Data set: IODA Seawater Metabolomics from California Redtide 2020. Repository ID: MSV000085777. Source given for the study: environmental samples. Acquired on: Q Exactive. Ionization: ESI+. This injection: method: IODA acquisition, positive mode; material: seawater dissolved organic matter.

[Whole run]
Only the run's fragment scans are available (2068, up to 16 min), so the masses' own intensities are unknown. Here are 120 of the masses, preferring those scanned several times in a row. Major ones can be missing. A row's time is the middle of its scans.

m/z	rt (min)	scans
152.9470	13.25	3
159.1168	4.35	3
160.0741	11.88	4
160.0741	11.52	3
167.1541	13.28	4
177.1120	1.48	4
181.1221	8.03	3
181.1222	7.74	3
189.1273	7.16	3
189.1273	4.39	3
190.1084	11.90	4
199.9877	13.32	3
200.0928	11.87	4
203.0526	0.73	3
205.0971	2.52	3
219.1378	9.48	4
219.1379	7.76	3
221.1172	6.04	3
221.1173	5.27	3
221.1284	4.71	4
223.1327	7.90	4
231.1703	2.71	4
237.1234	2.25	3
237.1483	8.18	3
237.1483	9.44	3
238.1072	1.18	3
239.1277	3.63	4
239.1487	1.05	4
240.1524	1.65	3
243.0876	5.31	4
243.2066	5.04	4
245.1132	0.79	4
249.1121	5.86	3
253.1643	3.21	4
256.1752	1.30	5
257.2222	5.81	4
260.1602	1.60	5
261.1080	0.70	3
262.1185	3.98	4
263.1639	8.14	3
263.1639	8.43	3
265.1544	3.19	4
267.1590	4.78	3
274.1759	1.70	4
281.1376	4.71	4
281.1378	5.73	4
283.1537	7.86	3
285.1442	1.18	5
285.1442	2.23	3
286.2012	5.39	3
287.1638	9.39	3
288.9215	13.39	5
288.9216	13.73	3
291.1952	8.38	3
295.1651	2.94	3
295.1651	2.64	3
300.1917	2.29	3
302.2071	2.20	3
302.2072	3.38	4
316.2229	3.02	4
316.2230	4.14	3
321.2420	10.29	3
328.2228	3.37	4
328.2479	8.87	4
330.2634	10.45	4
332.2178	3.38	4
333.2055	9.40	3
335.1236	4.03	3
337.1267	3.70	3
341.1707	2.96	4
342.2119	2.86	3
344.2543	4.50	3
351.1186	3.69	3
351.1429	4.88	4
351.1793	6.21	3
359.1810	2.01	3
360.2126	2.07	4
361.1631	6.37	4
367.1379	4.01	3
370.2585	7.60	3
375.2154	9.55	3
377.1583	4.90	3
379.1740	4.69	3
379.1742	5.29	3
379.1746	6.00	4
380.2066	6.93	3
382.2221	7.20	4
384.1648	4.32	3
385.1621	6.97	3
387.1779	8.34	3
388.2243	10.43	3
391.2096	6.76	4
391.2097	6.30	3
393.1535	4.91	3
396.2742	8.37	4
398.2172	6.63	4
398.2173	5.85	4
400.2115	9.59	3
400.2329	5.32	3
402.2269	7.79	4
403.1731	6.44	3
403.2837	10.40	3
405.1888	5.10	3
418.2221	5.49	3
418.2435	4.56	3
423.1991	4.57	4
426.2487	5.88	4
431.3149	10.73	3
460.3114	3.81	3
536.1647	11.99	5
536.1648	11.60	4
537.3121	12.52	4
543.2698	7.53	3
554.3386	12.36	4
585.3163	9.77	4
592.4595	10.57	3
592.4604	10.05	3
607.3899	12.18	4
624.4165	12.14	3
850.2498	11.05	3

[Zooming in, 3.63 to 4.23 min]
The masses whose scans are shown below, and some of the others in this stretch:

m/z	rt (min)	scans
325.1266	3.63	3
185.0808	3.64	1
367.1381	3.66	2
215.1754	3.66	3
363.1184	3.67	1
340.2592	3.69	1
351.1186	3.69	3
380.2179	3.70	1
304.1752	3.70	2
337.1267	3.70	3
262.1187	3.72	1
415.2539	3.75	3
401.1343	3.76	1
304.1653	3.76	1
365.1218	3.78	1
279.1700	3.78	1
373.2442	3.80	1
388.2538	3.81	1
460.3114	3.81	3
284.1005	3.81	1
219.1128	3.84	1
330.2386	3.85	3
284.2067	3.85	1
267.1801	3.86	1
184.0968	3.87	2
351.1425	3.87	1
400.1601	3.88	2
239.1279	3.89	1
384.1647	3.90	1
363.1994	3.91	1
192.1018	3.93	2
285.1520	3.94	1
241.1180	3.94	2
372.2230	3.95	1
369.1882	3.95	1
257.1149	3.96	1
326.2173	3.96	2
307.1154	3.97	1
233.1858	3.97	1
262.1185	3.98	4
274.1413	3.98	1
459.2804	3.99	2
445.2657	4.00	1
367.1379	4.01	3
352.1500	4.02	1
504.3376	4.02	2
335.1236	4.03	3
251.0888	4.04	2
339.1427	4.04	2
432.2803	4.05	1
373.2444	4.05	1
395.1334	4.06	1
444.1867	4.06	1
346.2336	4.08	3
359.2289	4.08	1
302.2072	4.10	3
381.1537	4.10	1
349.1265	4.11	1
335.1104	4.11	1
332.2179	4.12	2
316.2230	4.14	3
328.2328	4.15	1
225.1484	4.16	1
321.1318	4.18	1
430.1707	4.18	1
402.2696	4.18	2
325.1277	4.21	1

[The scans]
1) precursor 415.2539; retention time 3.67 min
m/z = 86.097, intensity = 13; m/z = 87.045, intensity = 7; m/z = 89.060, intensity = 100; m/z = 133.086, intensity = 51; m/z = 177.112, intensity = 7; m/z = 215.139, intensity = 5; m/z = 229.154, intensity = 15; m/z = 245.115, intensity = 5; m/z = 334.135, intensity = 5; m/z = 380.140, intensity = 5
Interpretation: Fragments with one fitting formula: 89.060 C4H9O2+, 87.045 C4H7O2+, 86.097 C5H12N+. Possible markers: 89.060 (polyethylene glycol unit). Formula candidates: C19H35N4O6+, score 0.10. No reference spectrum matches.

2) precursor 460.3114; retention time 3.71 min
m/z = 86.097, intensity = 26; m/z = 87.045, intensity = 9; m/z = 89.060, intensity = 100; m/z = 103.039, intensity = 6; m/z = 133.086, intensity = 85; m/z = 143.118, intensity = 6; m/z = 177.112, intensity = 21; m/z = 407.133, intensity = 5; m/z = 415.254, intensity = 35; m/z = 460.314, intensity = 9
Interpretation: Tentative composition C20H46NO10+. (p = 0.90). Class: Organooxygen compounds.
Peak assignments: 87.045 = C4H7O2+ | 89.060 = C4H9O2+ | 103.039 = C4H7O3+ | 177.112 = C8H17O4+ | 415.254 = C18H39O10+ (C2H7N lost) | 460.314 = C20H46NO10+ precursor

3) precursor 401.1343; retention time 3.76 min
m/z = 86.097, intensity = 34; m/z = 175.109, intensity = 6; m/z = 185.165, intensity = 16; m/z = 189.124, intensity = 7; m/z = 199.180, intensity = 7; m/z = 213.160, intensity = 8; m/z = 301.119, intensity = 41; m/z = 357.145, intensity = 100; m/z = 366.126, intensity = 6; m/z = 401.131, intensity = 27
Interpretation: Neutral losses: CO2 to 357.145. Fragments with one fitting formula: 86.097 C5H12N+. Possible markers: 86.097 (leucine or isoleucine immonium). Formula candidates: C20H21N2O7+, score 0.45. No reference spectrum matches.

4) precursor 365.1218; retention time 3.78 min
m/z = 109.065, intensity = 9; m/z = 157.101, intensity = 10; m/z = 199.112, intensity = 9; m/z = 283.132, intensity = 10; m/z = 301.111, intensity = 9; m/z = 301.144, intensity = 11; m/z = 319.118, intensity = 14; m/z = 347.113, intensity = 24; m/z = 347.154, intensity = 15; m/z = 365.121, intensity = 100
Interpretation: Neutral losses: H2O to 347.113, CH2O2 to 319.118. Fragments with one fitting formula: 157.101 C12H13+, 109.065 C7H9O+. Formula: undetermined. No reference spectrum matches.

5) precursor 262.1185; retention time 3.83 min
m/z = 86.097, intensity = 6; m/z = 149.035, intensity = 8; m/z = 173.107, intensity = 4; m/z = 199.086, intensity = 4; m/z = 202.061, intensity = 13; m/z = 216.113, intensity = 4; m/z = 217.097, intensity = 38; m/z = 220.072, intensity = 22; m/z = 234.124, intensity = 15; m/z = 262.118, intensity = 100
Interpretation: [M+H]+, C13H15N3O3, CC(C)C1(C)N=C(c2ncccc2C(=O)O)NC1=O, Imazapyr [level 2].
Peak assignments: 86.097 = C5H12N+ | 149.035 = C7H5N2O2+ | 173.107 = C11H13N2+ (C2H3NO3 lost) | 199.086 = C12H11N2O+ (CH5NO2 lost) | 202.061 = C10H8N3O2+ (C3H8O lost) | 216.113 = C12H14N3O+ (CH2O2 lost) | 217.097 = C12H13N2O2+ (CH3NO lost) | 220.072 = C10H10N3O3+ (C3H6 lost) | 234.124 = C12H16N3O2+ (CO lost) | 262.118 = C13H16N3O3+ precursor

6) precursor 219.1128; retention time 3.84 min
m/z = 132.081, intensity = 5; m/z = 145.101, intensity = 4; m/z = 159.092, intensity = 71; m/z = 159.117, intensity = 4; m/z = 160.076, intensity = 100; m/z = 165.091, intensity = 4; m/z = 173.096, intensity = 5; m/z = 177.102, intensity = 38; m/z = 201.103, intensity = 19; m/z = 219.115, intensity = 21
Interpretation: [M+H]+ of C12H14N2O2; a weak lead is N-Acetylserotonin, CC(=O)NCCc1c[nH]c2ccc(O)cc12 or something close to it. (p = 0.53). Class: Indoles and derivatives.
Peak assignments: 132.081 = C9H10N+ (C3H5NO2 lost) | 159.092 = C10H11N2+ (C2H4O2 lost) | 160.076 = C10H10NO+ (C2H5NO lost) | 165.091 = C10H13O2+ (C2H2N2 lost) | 177.102 = C10H13N2O+ (C2H2O lost) | 201.103 = C12H13N2O+ (H2O lost) | 219.115 = C12H15N2O2+ precursor
Candidates for C12H14N2O2 [M+H]+, with the chance of each: N-Acetylserotonin, CC(=O)NCCc1c[nH]c2ccc(O)cc12 (10%) | N-[2-(2-oxo-1,3-dihydroindol-3-yl)ethyl]acetamide, CC(=O)NCCC1C(=O)Nc2ccccc21 (9%) | 1-acetyl-1,2,3,3a,8,8ahexahydropyrrolo[2,3-b]indol-3a-ol, CC(=O)N1CCC2(O)c3ccccc3NC12 (4%) | other (77%)

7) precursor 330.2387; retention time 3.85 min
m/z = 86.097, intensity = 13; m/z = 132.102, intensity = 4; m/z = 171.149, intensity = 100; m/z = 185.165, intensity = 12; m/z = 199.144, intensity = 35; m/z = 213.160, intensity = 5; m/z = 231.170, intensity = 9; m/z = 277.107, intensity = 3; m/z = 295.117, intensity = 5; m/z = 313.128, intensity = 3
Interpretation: Ion C16H32N3O4+, likely [M+H]+ of C16H31N3O4; structure open. (p = 0.99).
Peak assignments: 86.097 = C5H12N+ | 171.149 = C9H19N2O+ | 185.165 = C10H21N2O+ | 199.144 = C10H19N2O2+ | 213.160 = C11H21N2O2+ | 231.170 = C11H23N2O3+ (C5H9NO lost)
Candidates for C16H31N3O4 [M+H]+, with the chance of each: Val-Val-Ile, CCC(C)C(NC(=O)C(NC(=O)C(N)C(C)C)C(C)C)C(=O)O (25%) | Val-Val-Leu, CC(C)CC(NC(=O)C(NC(=O)C(N)C(C)C)C(C)C)C(=O)O (16%) | other (59%)

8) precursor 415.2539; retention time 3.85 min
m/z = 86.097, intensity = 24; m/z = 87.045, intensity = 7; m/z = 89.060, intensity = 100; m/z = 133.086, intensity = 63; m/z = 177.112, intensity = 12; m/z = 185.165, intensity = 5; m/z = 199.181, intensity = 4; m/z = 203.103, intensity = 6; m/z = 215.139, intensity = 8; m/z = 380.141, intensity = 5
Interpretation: Fragments with one fitting formula: 89.060 C4H9O2+, 87.045 C4H7O2+, 86.097 C5H12N+. Possible markers: 89.060 (polyethylene glycol unit), 86.097 (leucine or isoleucine immonium). Formula: undetermined. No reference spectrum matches.

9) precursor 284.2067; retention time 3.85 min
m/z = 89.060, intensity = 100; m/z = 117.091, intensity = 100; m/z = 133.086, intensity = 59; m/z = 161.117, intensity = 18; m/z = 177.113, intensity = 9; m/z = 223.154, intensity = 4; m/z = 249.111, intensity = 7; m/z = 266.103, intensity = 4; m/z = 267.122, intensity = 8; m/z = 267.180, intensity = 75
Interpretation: [M+NH4]+ of C12H26O6; a weak lead is 3,6,9,12,15-Pentaoxaheptadecan-1-ol, CCOCCOCCOCCOCCOCCO or something close to it. (p = 0.51). Class: Organooxygen compounds.
Peak assignments: 89.060 = C4H9O2+ | 117.091 = C6H13O2+ | 223.154 = C10H23O5+ (C2H7NO lost) | 267.180 = C12H27O6+ (NH3 lost)
Candidates for C12H26O6 [M+NH4]+, with the chance of each: 3,6,9,12,15-Pentaoxaheptadecan-1-ol, CCOCCOCCOCCOCCOCCO (34%) | other (66%)

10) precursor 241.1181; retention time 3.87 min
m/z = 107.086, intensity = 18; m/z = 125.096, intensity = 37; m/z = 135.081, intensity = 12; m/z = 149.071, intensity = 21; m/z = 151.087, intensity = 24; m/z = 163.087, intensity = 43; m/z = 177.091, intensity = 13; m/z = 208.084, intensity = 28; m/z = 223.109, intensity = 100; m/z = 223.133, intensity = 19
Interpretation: Ion C11H17N2O4+, likely [M+H]+ of C11H16N2O4; structure open. (p = 0.96).
Peak assignments: 107.086 = C8H11+ | 125.096 = C8H13O+ | 149.071 = C8H9N2O+ (C3H8O3 lost) | 151.087 = C8H11N2O+ (C3H6O3 lost) | 163.087 = C9H11N2O+ (C2H6O3 lost) | 208.084 = C10H12N2O3+•

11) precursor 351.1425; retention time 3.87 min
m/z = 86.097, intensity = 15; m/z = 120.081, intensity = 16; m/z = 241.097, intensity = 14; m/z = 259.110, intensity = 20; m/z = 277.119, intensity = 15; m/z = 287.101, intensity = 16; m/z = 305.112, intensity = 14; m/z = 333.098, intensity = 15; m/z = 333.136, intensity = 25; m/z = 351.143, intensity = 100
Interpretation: Fragments with one fitting formula: 120.081 C8H10N+, 86.097 C5H12N+. Possible markers: 120.081 (phenylalanine immonium), 86.097 (leucine or isoleucine immonium). Formula: undetermined. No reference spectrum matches.

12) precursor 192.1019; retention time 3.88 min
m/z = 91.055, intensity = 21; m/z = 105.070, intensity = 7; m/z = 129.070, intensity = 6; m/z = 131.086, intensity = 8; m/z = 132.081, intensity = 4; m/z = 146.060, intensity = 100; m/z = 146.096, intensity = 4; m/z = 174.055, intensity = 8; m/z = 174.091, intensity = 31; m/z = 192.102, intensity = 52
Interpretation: The ion is C11H14NO2+. (p = 1.00).
Peak assignments: 91.055 = C7H7+ | 105.070 = C8H9+ (C3H5NO2 lost) | 129.070 = C10H9+ (CH5NO2 lost) | 146.060 = C9H8NO+ (C2H6O lost) | 146.096 = C10H12N+ (CH2O2 lost) | 174.091 = C11H12NO+ (H2O lost) | 192.102 = C11H14NO2+ precursor

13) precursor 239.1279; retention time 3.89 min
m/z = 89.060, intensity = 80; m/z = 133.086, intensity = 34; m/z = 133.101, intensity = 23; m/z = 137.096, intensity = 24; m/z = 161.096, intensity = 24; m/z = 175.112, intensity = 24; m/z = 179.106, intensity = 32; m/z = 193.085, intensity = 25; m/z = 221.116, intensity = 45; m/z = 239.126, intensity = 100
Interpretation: Neutral losses: C2H4O2 to 179.106, CH2O2 + H2O to 175.112. Fragments with one fitting formula: 137.096 C9H13O+, 89.060 C4H9O2+. Possible markers: 89.060 (polyethylene glycol unit). Formula: undetermined. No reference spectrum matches.

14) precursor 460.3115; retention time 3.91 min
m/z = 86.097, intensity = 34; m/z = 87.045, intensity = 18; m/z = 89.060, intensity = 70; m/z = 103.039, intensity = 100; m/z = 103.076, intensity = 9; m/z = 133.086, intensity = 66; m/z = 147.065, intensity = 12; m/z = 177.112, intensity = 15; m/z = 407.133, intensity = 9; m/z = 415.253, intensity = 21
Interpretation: The ion is C20H46NO10+. (p = 0.91). Class: Organooxygen compounds.
Peak assignments: 87.045 = C4H7O2+ | 89.060 = C4H9O2+ | 103.039 = C4H7O3+ | 103.076 = C5H11O2+ | 147.065 = C6H11O4+ | 177.112 = C8H17O4+

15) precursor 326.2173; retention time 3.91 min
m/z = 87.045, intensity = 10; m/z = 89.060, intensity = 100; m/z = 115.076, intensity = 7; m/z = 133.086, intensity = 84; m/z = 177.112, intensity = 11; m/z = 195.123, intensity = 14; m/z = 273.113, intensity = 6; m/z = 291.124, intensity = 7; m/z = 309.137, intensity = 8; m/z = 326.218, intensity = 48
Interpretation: Ion C14H32NO7+, likely [M+NH4]+ of C14H28O7; structure open. (p = 0.95).
Peak assignments: 87.045 = C4H7O2+ | 89.060 = C4H9O2+ | 115.076 = C6H11O2+ | 177.112 = C8H17O4+ | 195.123 = C8H19O5+ | 326.218 = C14H32NO7+ precursor
Candidates for C14H28O7 [M+NH4]+, with the chance of each: C=COCCOCCOCCOCCOCCOCCO (13%) | 21-Crown-7, C1COCCOCCOCCOCCOCCOCCO1 (3%) | other (84%)

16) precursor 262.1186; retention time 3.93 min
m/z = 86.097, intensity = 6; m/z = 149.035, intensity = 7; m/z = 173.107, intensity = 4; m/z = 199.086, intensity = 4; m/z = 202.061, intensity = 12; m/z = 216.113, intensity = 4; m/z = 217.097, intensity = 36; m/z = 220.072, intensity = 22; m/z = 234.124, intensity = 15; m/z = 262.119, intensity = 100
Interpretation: Putatively Imazapyr (C13H15N3O3, [M+H]+): CC(C)C1(C)N=C(c2ncccc2C(=O)O)NC1=O.
Peak assignments: 86.097 = C5H12N+ | 149.035 = C7H5N2O2+ | 173.107 = C11H13N2+ (C2H3NO3 lost) | 199.086 = C12H11N2O+ (CH5NO2 lost) | 202.061 = C10H8N3O2+ (C3H8O lost) | 216.113 = C12H14N3O+ (CH2O2 lost) | 217.097 = C12H13N2O2+ (CH3NO lost) | 220.072 = C10H10N3O3+ (C3H6 lost) | 234.124 = C12H16N3O2+ (CO lost) | 262.119 = C13H16N3O3+ precursor

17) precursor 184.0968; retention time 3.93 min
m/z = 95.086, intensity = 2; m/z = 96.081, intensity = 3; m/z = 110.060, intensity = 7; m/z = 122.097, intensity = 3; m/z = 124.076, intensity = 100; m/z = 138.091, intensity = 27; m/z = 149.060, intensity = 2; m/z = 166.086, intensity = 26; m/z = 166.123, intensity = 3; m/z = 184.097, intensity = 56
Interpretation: The ion is C9H14NO3+. (p = 1.00).
Peak assignments: 110.060 = C6H8NO+ (C3H6O2 lost) | 124.076 = C7H10NO+ (C2H4O2 lost) | 138.091 = C8H12NO+ (CH2O2 lost) | 166.086 = C9H12NO2+ (H2O lost) | 184.097 = C9H14NO3+ precursor

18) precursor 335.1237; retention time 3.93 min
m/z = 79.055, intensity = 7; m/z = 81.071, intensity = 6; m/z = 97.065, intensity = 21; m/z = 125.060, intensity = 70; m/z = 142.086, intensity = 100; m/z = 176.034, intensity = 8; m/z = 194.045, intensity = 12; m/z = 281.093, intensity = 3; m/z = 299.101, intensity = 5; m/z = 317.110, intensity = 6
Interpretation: Tentative composition C16H19N2O6+. (p = 0.80).
Peak assignments: 79.055 = C6H7+ | 81.071 = C6H9+ | 97.065 = C6H9O+ | 125.060 = C7H9O2+ | 142.086 = C7H12NO2+ | 176.034 = C9H6NO3+ | 194.045 = C9H8NO4+

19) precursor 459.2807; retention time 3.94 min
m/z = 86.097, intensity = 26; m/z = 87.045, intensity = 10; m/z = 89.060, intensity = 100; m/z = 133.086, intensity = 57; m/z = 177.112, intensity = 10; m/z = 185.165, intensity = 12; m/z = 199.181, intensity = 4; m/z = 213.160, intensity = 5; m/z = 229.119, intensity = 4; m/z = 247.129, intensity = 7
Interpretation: Fragments with one fitting formula: 89.060 C4H9O2+, 87.045 C4H7O2+, 86.097 C5H12N+. Possible markers: 89.060 (polyethylene glycol unit), 86.097 (leucine or isoleucine immonium). Formula candidates: C21H39N4O7+, score 0.23. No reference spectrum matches.

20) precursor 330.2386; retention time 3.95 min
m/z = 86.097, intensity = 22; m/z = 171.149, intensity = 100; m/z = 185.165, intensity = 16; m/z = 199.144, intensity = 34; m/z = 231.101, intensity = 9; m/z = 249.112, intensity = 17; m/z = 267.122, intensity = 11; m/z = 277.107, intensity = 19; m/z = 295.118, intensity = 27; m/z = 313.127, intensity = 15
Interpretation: Ion C16H32N3O4+, likely [M+H]+ of C16H31N3O4; structure open. This scan alone may not settle the call. (p = 0.90).
Peak assignments: 86.097 = C5H12N+ | 171.149 = C9H19N2O+ | 185.165 = C10H21N2O+ | 199.144 = C10H19N2O2+

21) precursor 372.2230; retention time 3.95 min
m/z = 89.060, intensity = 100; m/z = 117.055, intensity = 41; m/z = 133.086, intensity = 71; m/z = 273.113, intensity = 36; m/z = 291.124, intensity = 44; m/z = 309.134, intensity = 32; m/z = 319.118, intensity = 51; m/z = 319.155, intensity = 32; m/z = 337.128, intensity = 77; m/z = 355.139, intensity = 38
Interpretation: Ion C15H34NO9+, likely [M+NH4]+ of C15H30O9; structure open. Much of the strong signal is not assigned to this ion.

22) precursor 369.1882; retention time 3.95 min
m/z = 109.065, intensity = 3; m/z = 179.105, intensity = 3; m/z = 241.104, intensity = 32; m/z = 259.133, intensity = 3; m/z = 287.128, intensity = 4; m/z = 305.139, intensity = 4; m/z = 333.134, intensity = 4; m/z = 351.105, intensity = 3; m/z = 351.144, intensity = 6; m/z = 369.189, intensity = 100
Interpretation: Tentative composition C17H30NaO7+. This spectrum alone may not be enough to confirm it. (p = 0.64).
Peak assignments: 109.065 = C7H9O+ | 179.105 = C9H16NaO2+ | 241.104 = C10H18NaO5+ | 259.133 = C16H19O3+ | 369.189 = C17H30NaO7+ precursor

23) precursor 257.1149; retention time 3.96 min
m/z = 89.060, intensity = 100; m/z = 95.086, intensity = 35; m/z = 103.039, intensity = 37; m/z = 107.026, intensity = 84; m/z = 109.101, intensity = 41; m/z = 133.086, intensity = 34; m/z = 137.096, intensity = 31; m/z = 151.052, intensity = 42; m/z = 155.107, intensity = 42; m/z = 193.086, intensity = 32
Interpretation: [M+H]+ of C10H21ClO5; best candidate, uncertain: 2-[2-[2-[2-(2-chloroethoxy)ethoxy]ethoxy]ethoxy]ethanol, OCCOCCOCCOCCOCCCl. (p = 0.52). Class: Organooxygen compounds.
Peak assignments: 89.060 = C4H9O2+ | 95.086 = C7H11+ | 103.039 = C4H7O3+ | 107.026 = C4H8ClO+ | 109.101 = C8H13+ | 137.096 = C9H13O+ | 151.052 = C6H12ClO2+ | 155.107 = C9H15O2+
Candidates for C10H21ClO5 [M+H]+, with the chance of each: 2-[2-[2-[2-(2-chloroethoxy)ethoxy]ethoxy]ethoxy]ethanol, OCCOCCOCCOCCOCCCl (52%) | other (48%)

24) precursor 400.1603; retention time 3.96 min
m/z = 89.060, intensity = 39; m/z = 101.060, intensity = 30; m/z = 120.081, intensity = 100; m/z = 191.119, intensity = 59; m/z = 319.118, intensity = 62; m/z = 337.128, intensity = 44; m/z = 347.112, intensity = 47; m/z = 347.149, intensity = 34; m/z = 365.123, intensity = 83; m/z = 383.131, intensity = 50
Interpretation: The ion is C18H26NO9+. (p = 1.00).
Peak assignments: 89.060 = C4H9O2+ | 101.060 = C5H9O2+ | 319.118 = C17H19O6+ | 337.128 = C17H21O7+ (CH5NO2 lost) | 347.112 = C18H19O7+ (2 H2O + NH3 lost) | 365.123 = C18H21O8+ (H2O + NH3 lost)

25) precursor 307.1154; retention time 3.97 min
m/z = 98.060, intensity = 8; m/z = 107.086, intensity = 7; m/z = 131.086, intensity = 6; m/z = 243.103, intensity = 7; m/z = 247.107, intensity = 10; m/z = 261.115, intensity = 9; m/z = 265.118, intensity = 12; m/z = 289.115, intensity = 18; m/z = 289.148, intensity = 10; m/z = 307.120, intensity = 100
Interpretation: Fragments with one fitting formula: 107.086 C8H11+, 98.060 C5H8NO+. Formula: undetermined. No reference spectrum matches.

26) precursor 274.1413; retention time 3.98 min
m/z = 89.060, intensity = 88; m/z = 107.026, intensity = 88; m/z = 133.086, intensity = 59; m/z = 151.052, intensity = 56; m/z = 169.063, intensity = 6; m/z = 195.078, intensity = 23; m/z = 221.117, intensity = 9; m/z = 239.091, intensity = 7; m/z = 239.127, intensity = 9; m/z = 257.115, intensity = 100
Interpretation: Elutes with scan 23, and together they fit one molecule, C10H21ClO5, as [M+H]+ there and [M+NH4]+ here. [M+NH4]+ of C10H21ClO5, probably 2-[2-[2-[2-(2-chloroethoxy)ethoxy]ethoxy]ethoxy]ethanol, OCCOCCOCCOCCOCCCl. (p = 0.71). Class: Organooxygen compounds.
Peak assignments: 89.060 = C4H9O2+ (piece *CCOCCO) | 107.026 = C4H8ClO+ (piece *CCOCCCl) | 169.063 = C6H14ClO3+ (piece *OCCOCCOCCCl) | 195.078 = C8H16ClO3+ (piece *CCOCCOCCOCCCl) | 257.115 = C10H22ClO5+ (NH3 lost)
Candidates for C10H21ClO5 [M+NH4]+, with the chance of each: 2-[2-[2-[2-(2-chloroethoxy)ethoxy]ethoxy]ethoxy]ethanol, OCCOCCOCCOCCOCCCl (71%) | other (29%)

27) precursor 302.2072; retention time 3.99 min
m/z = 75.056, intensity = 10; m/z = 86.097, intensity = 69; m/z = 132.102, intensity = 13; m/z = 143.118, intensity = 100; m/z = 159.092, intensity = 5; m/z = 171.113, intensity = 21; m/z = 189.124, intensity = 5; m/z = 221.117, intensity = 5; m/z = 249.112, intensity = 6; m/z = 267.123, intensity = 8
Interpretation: Ion C14H28N3O4+, likely [M+H]+ of C14H27N3O4; structure open. (p = 0.95).
Peak assignments: 75.056 = C2H7N2O+ | 86.097 = C5H12N+ | 132.102 = C6H14NO2+ | 143.118 = C7H15N2O+ | 159.092 = C10H11N2+ | 171.113 = C8H15N2O2+ | 189.124 = C8H17N2O3+
Candidates for C14H27N3O4 [M+H]+, with the chance of each: Gly-Ile-Ile, CCC(C)C(NC(=O)C(NC(=O)CN)C(C)CC)C(=O)O (17%) | Gly-Leu-Ile, CCC(C)C(NC(=O)C(CC(C)C)NC(=O)CN)C(=O)O (5%) | Gly-Ile-Leu, CCC(C)C(NC(=O)CN)C(=O)NC(CC(C)C)C(=O)O (4%) | other (74%)

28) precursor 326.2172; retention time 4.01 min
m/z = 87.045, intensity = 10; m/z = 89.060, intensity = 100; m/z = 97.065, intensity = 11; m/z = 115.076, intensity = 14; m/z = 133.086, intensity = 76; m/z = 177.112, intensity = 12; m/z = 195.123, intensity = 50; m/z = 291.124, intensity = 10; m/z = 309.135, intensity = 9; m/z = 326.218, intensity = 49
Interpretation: Ion C14H32NO7+, likely [M+NH4]+ of C14H28O7; structure open. (p = 0.94).
Peak assignments: 87.045 = C4H7O2+ | 89.060 = C4H9O2+ | 97.065 = C6H9O+ | 115.076 = C6H11O2+ | 177.112 = C8H17O4+ | 195.123 = C8H19O5+ | 326.218 = C14H32NO7+ precursor
Candidates for C14H28O7 [M+NH4]+, with the chance of each: C=COCCOCCOCCOCCOCCOCCO (13%) | 21-Crown-7, C1COCCOCCOCCOCCOCCOCCO1 (3%) | other (84%)

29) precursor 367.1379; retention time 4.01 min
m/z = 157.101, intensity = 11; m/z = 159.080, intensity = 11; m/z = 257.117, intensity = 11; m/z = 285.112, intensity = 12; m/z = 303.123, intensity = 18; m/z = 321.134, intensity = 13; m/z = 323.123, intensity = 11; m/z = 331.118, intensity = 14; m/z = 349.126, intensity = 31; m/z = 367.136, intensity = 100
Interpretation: Neutral losses: 2 H2O to 331.118, CH2O2 to 321.134, CH2O2 + H2O to 303.123. Fragments with one fitting formula: 157.101 C12H13+. Formula: undetermined. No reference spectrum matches.

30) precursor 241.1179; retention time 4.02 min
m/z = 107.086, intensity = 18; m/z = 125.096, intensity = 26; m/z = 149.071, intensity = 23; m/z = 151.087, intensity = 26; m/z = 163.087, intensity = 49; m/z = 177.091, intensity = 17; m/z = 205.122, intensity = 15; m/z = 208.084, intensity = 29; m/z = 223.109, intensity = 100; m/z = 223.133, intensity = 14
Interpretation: Ion C11H17N2O4+, likely [M+H]+ of C11H16N2O4; structure open. (p = 0.97).
Peak assignments: 107.086 = C8H11+ | 125.096 = C8H13O+ | 149.071 = C8H9N2O+ (C3H8O3 lost) | 151.087 = C8H11N2O+ (C3H6O3 lost) | 163.087 = C9H11N2O+ (C2H6O3 lost) | 208.084 = C10H12N2O3+•

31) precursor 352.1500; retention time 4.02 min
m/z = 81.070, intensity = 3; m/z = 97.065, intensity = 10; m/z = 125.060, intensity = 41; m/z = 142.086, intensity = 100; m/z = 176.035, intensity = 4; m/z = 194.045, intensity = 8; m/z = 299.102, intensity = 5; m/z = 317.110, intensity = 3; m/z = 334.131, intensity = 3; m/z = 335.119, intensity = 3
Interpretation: Tentative composition C16H22N3O6+. (p = 0.79).
Peak assignments: 97.065 = C6H9O+ | 125.060 = C7H9O2+ | 142.086 = C7H12NO2+ | 194.045 = C9H8NO4+

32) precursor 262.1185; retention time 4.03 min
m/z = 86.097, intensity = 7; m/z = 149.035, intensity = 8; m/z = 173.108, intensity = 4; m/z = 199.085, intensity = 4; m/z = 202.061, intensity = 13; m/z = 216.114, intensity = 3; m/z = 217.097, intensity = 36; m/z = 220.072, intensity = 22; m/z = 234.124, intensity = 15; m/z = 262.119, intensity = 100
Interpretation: [M+H]+, C13H15N3O3, CC(C)C1(C)N=C(c2ncccc2C(=O)O)NC1=O, Imazapyr [level 2].
Peak assignments: 86.097 = C5H12N+ | 149.035 = C7H5N2O2+ | 173.108 = C11H13N2+ (C2H3NO3 lost) | 202.061 = C10H8N3O2+ (C3H8O lost) | 216.114 = C12H14N3O+ (CH2O2 lost) | 217.097 = C12H13N2O2+ (CH3NO lost) | 220.072 = C10H10N3O3+ (C3H6 lost) | 234.124 = C12H16N3O2+ (CO lost) | 262.119 = C13H16N3O3+ precursor

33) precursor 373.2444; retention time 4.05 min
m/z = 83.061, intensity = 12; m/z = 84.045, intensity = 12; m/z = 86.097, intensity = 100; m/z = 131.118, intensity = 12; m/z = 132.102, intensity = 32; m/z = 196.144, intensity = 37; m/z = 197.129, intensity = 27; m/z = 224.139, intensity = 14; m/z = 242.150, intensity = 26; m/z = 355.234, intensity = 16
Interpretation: [M+H]+ of C17H32N4O5; a weak lead is Gln-Leu-Ile, CCC(C)C(NC(=O)C(CC(C)C)NC(=O)C(N)CCC(N)=O)C(=O)O or something close to it. (p = 0.51). Class: Carboxylic acids and derivatives.
Peak assignments: 83.061 = C4H7N2+ | 84.045 = C4H6NO+ | 86.097 = C5H12N+ | 131.118 = C6H15N2O+ | 132.102 = C6H14NO2+ | 196.144 = C10H18N3O+ | 197.129 = C10H17N2O2+ | 224.139 = C11H18N3O2+ | 242.150 = C11H20N3O3+ | 355.234 = C17H31N4O4+ (H2O lost)

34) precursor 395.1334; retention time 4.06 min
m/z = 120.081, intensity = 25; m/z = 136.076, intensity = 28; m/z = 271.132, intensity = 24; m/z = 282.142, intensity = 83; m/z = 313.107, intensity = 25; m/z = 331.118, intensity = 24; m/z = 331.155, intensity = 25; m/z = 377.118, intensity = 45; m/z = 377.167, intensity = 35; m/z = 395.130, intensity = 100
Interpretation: Neutral losses: CH2O2 + H2O to 331.118. Fragments with one fitting formula: 136.076 C8H10NO+, 120.081 C8H10N+. Possible markers: 136.076 (tyrosine immonium), 120.081 (phenylalanine immonium). Formula: undetermined. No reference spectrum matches.

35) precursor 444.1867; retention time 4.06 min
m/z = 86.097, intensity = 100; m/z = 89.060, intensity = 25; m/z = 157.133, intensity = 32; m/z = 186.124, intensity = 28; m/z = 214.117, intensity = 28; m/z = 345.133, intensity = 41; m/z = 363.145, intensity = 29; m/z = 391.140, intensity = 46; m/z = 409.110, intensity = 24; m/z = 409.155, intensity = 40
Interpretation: Fragments with one fitting formula: 157.133 C8H17N2O+, 89.060 C4H9O2+, 86.097 C5H12N+. Possible markers: 89.060 (polyethylene glycol unit), 86.097 (leucine or isoleucine immonium). Formula: undetermined. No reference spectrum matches.

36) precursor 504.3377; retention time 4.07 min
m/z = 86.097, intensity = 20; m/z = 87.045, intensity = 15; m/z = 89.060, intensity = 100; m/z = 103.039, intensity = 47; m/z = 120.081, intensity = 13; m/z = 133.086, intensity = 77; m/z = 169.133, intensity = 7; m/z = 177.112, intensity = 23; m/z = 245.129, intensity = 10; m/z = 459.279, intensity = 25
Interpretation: Tentative composition C22H50NO11+. (p = 0.70).
Peak assignments: 87.045 = C4H7O2+ | 89.060 = C4H9O2+ | 103.039 = C4H7O3+ | 177.112 = C8H17O4+ | 459.279 = C20H43O11+ (C2H7N lost)

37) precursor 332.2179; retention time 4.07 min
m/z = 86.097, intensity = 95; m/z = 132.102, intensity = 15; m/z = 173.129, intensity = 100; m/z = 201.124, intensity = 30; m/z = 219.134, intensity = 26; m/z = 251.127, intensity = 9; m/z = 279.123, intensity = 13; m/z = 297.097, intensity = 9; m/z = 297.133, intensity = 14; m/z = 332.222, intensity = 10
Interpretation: Ion C15H30N3O5+, likely [M+H]+ of C15H29N3O5; structure open. (p = 0.83).
Peak assignments: 86.097 = C5H12N+ | 132.102 = C6H14NO2+ | 173.129 = C8H17N2O2+ | 201.124 = C9H17N2O3+ | 219.134 = C9H19N2O4+ | 332.222 = C15H30N3O5+ precursor
Candidates for C15H29N3O5 [M+H]+, with the chance of each: Ser-Leu-Leu, CC(C)CC(NC(=O)C(CC(C)C)NC(=O)C(N)CO)C(=O)O (10%) | Leu-Ser-Leu, CC(C)CC(N)C(=O)NC(CO)C(=O)NC(CC(C)C)C(=O)O (8%) | Leu-Ser-Ile, CCC(C)C(NC(=O)C(CO)NC(=O)C(N)CC(C)C)C(=O)O (7%) | Ser-Ile-Ile, CCC(C)C(NC(=O)C(NC(=O)C(N)CO)C(C)CC)C(=O)O (6%) | Ser-Ile-Leu, CCC(C)C(NC(=O)C(N)CO)C(=O)NC(CC(C)C)C(=O)O (6%) | other (63%)

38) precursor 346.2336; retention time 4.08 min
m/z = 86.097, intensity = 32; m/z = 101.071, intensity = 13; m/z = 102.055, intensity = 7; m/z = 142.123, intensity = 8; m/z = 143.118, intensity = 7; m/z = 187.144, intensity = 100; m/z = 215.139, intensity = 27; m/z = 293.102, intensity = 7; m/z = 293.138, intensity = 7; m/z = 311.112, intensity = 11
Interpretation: [M+H]+ of C16H31N3O5; a weak lead is Thr-Ile-Leu, CCC(C)C(NC(=O)C(N)C(C)O)C(=O)NC(CC(C)C)C(=O)O or something close to it. (p = 0.51). Class: Polypeptides.
Peak assignments: 86.097 = C5H12N+ | 101.071 = C4H9N2O+ | 102.055 = C4H8NO2+ | 142.123 = C8H16NO+ | 143.118 = C7H15N2O+ | 187.144 = C9H19N2O2+ | 215.139 = C10H19N2O3+
Candidates for C16H31N3O5 [M+H]+, with the chance of each: Thr-Ile-Leu, CCC(C)C(NC(=O)C(N)C(C)O)C(=O)NC(CC(C)C)C(=O)O (8%) | Thr-Ile-Ile, CCC(C)C(NC(=O)C(NC(=O)C(N)C(C)O)C(C)CC)C(=O)O (5%) | Thr-Leu-Leu, CC(C)CC(NC(=O)C(CC(C)C)NC(=O)C(N)C(C)O)C(=O)O (5%) | Thr-Leu-Ile, CCC(C)C(NC(=O)C(CC(C)C)NC(=O)C(N)C(C)O)C(=O)O (4%) | other (78%)

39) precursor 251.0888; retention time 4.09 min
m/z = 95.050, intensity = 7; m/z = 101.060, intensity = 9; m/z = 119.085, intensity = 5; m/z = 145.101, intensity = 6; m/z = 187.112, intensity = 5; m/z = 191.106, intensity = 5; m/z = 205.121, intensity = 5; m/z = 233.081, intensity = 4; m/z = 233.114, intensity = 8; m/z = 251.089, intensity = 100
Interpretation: Fragments with one fitting formula: 119.085 C9H11+, 101.060 C5H9O2+, 95.050 C6H7O+. Formula: undetermined. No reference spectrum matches.

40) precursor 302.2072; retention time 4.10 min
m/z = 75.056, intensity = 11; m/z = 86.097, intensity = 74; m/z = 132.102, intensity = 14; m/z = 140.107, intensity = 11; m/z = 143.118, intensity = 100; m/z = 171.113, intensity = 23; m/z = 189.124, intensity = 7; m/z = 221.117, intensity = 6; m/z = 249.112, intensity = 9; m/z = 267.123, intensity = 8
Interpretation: Ion C14H28N3O4+, likely [M+H]+ of C14H27N3O4; structure open. (p = 0.95).
Peak assignments: 75.056 = C2H7N2O+ | 86.097 = C5H12N+ | 132.102 = C6H14NO2+ | 140.107 = C8H14NO+ | 143.118 = C7H15N2O+ | 171.113 = C8H15N2O2+ | 189.124 = C8H17N2O3+
Candidates for C14H27N3O4 [M+H]+, with the chance of each: Gly-Ile-Ile, CCC(C)C(NC(=O)C(NC(=O)CN)C(C)CC)C(=O)O (17%) | Gly-Leu-Ile, CCC(C)C(NC(=O)C(CC(C)C)NC(=O)CN)C(=O)O (5%) | Gly-Ile-Leu, CCC(C)C(NC(=O)CN)C(=O)NC(CC(C)C)C(=O)O (4%) | other (74%)

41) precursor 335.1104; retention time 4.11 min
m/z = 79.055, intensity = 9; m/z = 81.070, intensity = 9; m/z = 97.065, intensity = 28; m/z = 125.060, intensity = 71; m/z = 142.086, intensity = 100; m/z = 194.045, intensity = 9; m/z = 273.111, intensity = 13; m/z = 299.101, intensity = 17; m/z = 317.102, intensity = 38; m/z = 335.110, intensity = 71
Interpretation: Fragments with one fitting formula: 142.086 C7H12NO2+, 125.060 C7H9O2+, 97.065 C6H9O+, 81.070 C6H9+, 79.055 C6H7+. Formula: undetermined. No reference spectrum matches.

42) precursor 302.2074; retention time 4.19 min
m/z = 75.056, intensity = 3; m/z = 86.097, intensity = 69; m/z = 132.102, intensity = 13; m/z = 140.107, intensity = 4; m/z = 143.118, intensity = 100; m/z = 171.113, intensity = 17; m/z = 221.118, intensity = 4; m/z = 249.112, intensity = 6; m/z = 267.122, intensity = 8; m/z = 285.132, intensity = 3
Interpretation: Ion C14H28N3O4+, likely [M+H]+ of C14H27N3O4; structure open. (p = 0.96).
Peak assignments: 86.097 = C5H12N+ | 132.102 = C6H14NO2+ | 143.118 = C7H15N2O+ | 171.113 = C8H15N2O2+
Candidates for C14H27N3O4 [M+H]+, with the chance of each: Gly-Ile-Ile, CCC(C)C(NC(=O)C(NC(=O)CN)C(C)CC)C(=O)O (17%) | Gly-Leu-Ile, CCC(C)C(NC(=O)C(CC(C)C)NC(=O)CN)C(=O)O (5%) | Gly-Ile-Leu, CCC(C)C(NC(=O)CN)C(=O)NC(CC(C)C)C(=O)O (4%) | other (74%)

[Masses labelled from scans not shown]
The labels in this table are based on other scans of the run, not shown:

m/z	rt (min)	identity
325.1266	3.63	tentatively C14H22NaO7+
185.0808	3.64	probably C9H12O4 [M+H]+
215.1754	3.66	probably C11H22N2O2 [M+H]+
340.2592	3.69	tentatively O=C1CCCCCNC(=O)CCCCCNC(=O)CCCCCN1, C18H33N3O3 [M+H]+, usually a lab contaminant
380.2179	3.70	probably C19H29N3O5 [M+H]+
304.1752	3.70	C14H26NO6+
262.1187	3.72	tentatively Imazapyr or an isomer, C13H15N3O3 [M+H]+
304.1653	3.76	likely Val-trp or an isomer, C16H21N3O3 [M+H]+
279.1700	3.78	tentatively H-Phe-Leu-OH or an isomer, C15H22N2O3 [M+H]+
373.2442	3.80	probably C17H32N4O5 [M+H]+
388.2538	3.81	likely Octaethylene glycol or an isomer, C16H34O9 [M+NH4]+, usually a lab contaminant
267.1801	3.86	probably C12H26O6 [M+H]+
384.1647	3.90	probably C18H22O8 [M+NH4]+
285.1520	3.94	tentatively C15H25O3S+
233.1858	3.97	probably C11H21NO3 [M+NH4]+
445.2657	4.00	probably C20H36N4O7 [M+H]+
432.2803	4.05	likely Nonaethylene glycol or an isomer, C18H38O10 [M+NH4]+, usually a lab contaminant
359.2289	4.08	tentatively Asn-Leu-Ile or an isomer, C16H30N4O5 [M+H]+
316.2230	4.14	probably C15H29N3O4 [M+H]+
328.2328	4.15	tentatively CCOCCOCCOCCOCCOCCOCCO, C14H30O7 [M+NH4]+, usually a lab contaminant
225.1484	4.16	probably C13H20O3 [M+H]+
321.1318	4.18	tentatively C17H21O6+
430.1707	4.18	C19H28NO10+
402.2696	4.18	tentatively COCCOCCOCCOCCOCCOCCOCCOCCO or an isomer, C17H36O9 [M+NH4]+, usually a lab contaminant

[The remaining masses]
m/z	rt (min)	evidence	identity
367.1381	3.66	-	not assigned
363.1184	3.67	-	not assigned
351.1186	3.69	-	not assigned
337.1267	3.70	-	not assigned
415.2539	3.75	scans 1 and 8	not assigned
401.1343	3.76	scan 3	not assigned
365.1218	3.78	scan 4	not assigned
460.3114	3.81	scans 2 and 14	tentatively C20H46NO10+, in a PEG-type series, so probably a contaminant
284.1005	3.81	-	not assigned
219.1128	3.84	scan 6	tentatively N-Acetylserotonin or an isomer, C12H14N2O2 [M+H]+
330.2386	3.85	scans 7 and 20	probably C16H31N3O4 [M+H]+
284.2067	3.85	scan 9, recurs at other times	tentatively 3,6,9,12,15-Pentaoxaheptadecan-1-ol or an isomer, C12H26O6 [M+NH4]+, usually a lab contaminant (perhaps background, or a peak's tail)
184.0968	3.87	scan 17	C9H14NO3+
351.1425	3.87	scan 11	not assigned
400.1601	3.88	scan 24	C18H26NO9+
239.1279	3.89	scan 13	not assigned
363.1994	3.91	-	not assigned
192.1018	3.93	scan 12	C11H14NO2+
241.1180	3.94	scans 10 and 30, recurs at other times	probably C11H16N2O4 [M+H]+ (perhaps background, or a peak's tail)
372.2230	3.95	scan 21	probably C15H30O9 [M+NH4]+ (the spectrum may be mixed)
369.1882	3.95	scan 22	tentatively C17H30NaO7+
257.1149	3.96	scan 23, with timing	probably [M+H]+ of the molecule that gives 274.1413 (C10H21ClO5), usually a lab contaminant
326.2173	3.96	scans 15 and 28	probably C14H28O7 [M+NH4]+
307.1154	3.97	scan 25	not assigned
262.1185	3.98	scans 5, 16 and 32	putatively Imazapyr, C13H15N3O3 [M+H]+
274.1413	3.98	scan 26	likely 2-[2-[2-[2-(2-chloroethoxy)ethoxy]ethoxy]ethoxy]ethanol, C10H21ClO5 [M+NH4]+, usually a lab contaminant
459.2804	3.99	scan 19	not assigned
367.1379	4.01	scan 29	not assigned
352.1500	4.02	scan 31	tentatively C16H22N3O6+
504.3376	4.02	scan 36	tentatively C22H50NO11+, in a PEG-type series, so probably a contaminant
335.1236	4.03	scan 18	tentatively C16H19N2O6+
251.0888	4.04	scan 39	not assigned
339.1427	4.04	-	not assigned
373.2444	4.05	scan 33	tentatively Gln-Leu-Ile or an isomer, C17H32N4O5 [M+H]+
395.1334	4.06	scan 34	not assigned
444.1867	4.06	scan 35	not assigned
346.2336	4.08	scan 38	tentatively Thr-Ile-Leu or an isomer, C16H31N3O5 [M+H]+
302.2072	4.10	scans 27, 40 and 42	probably C14H27N3O4 [M+H]+
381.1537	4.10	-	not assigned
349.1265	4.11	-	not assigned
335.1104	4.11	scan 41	not assigned
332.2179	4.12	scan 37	probably C15H29N3O5 [M+H]+
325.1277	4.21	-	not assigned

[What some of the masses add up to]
- At 3.98 min, 2 masses probably come from one molecule, likely 2-[2-[2-[2-(2-chloroethoxy)ethoxy]ethoxy]ethoxy]ethanol (C10H21ClO5), usually a lab contaminant: 274.1413 [M+NH4]+ and 257.1149 [M+H]+.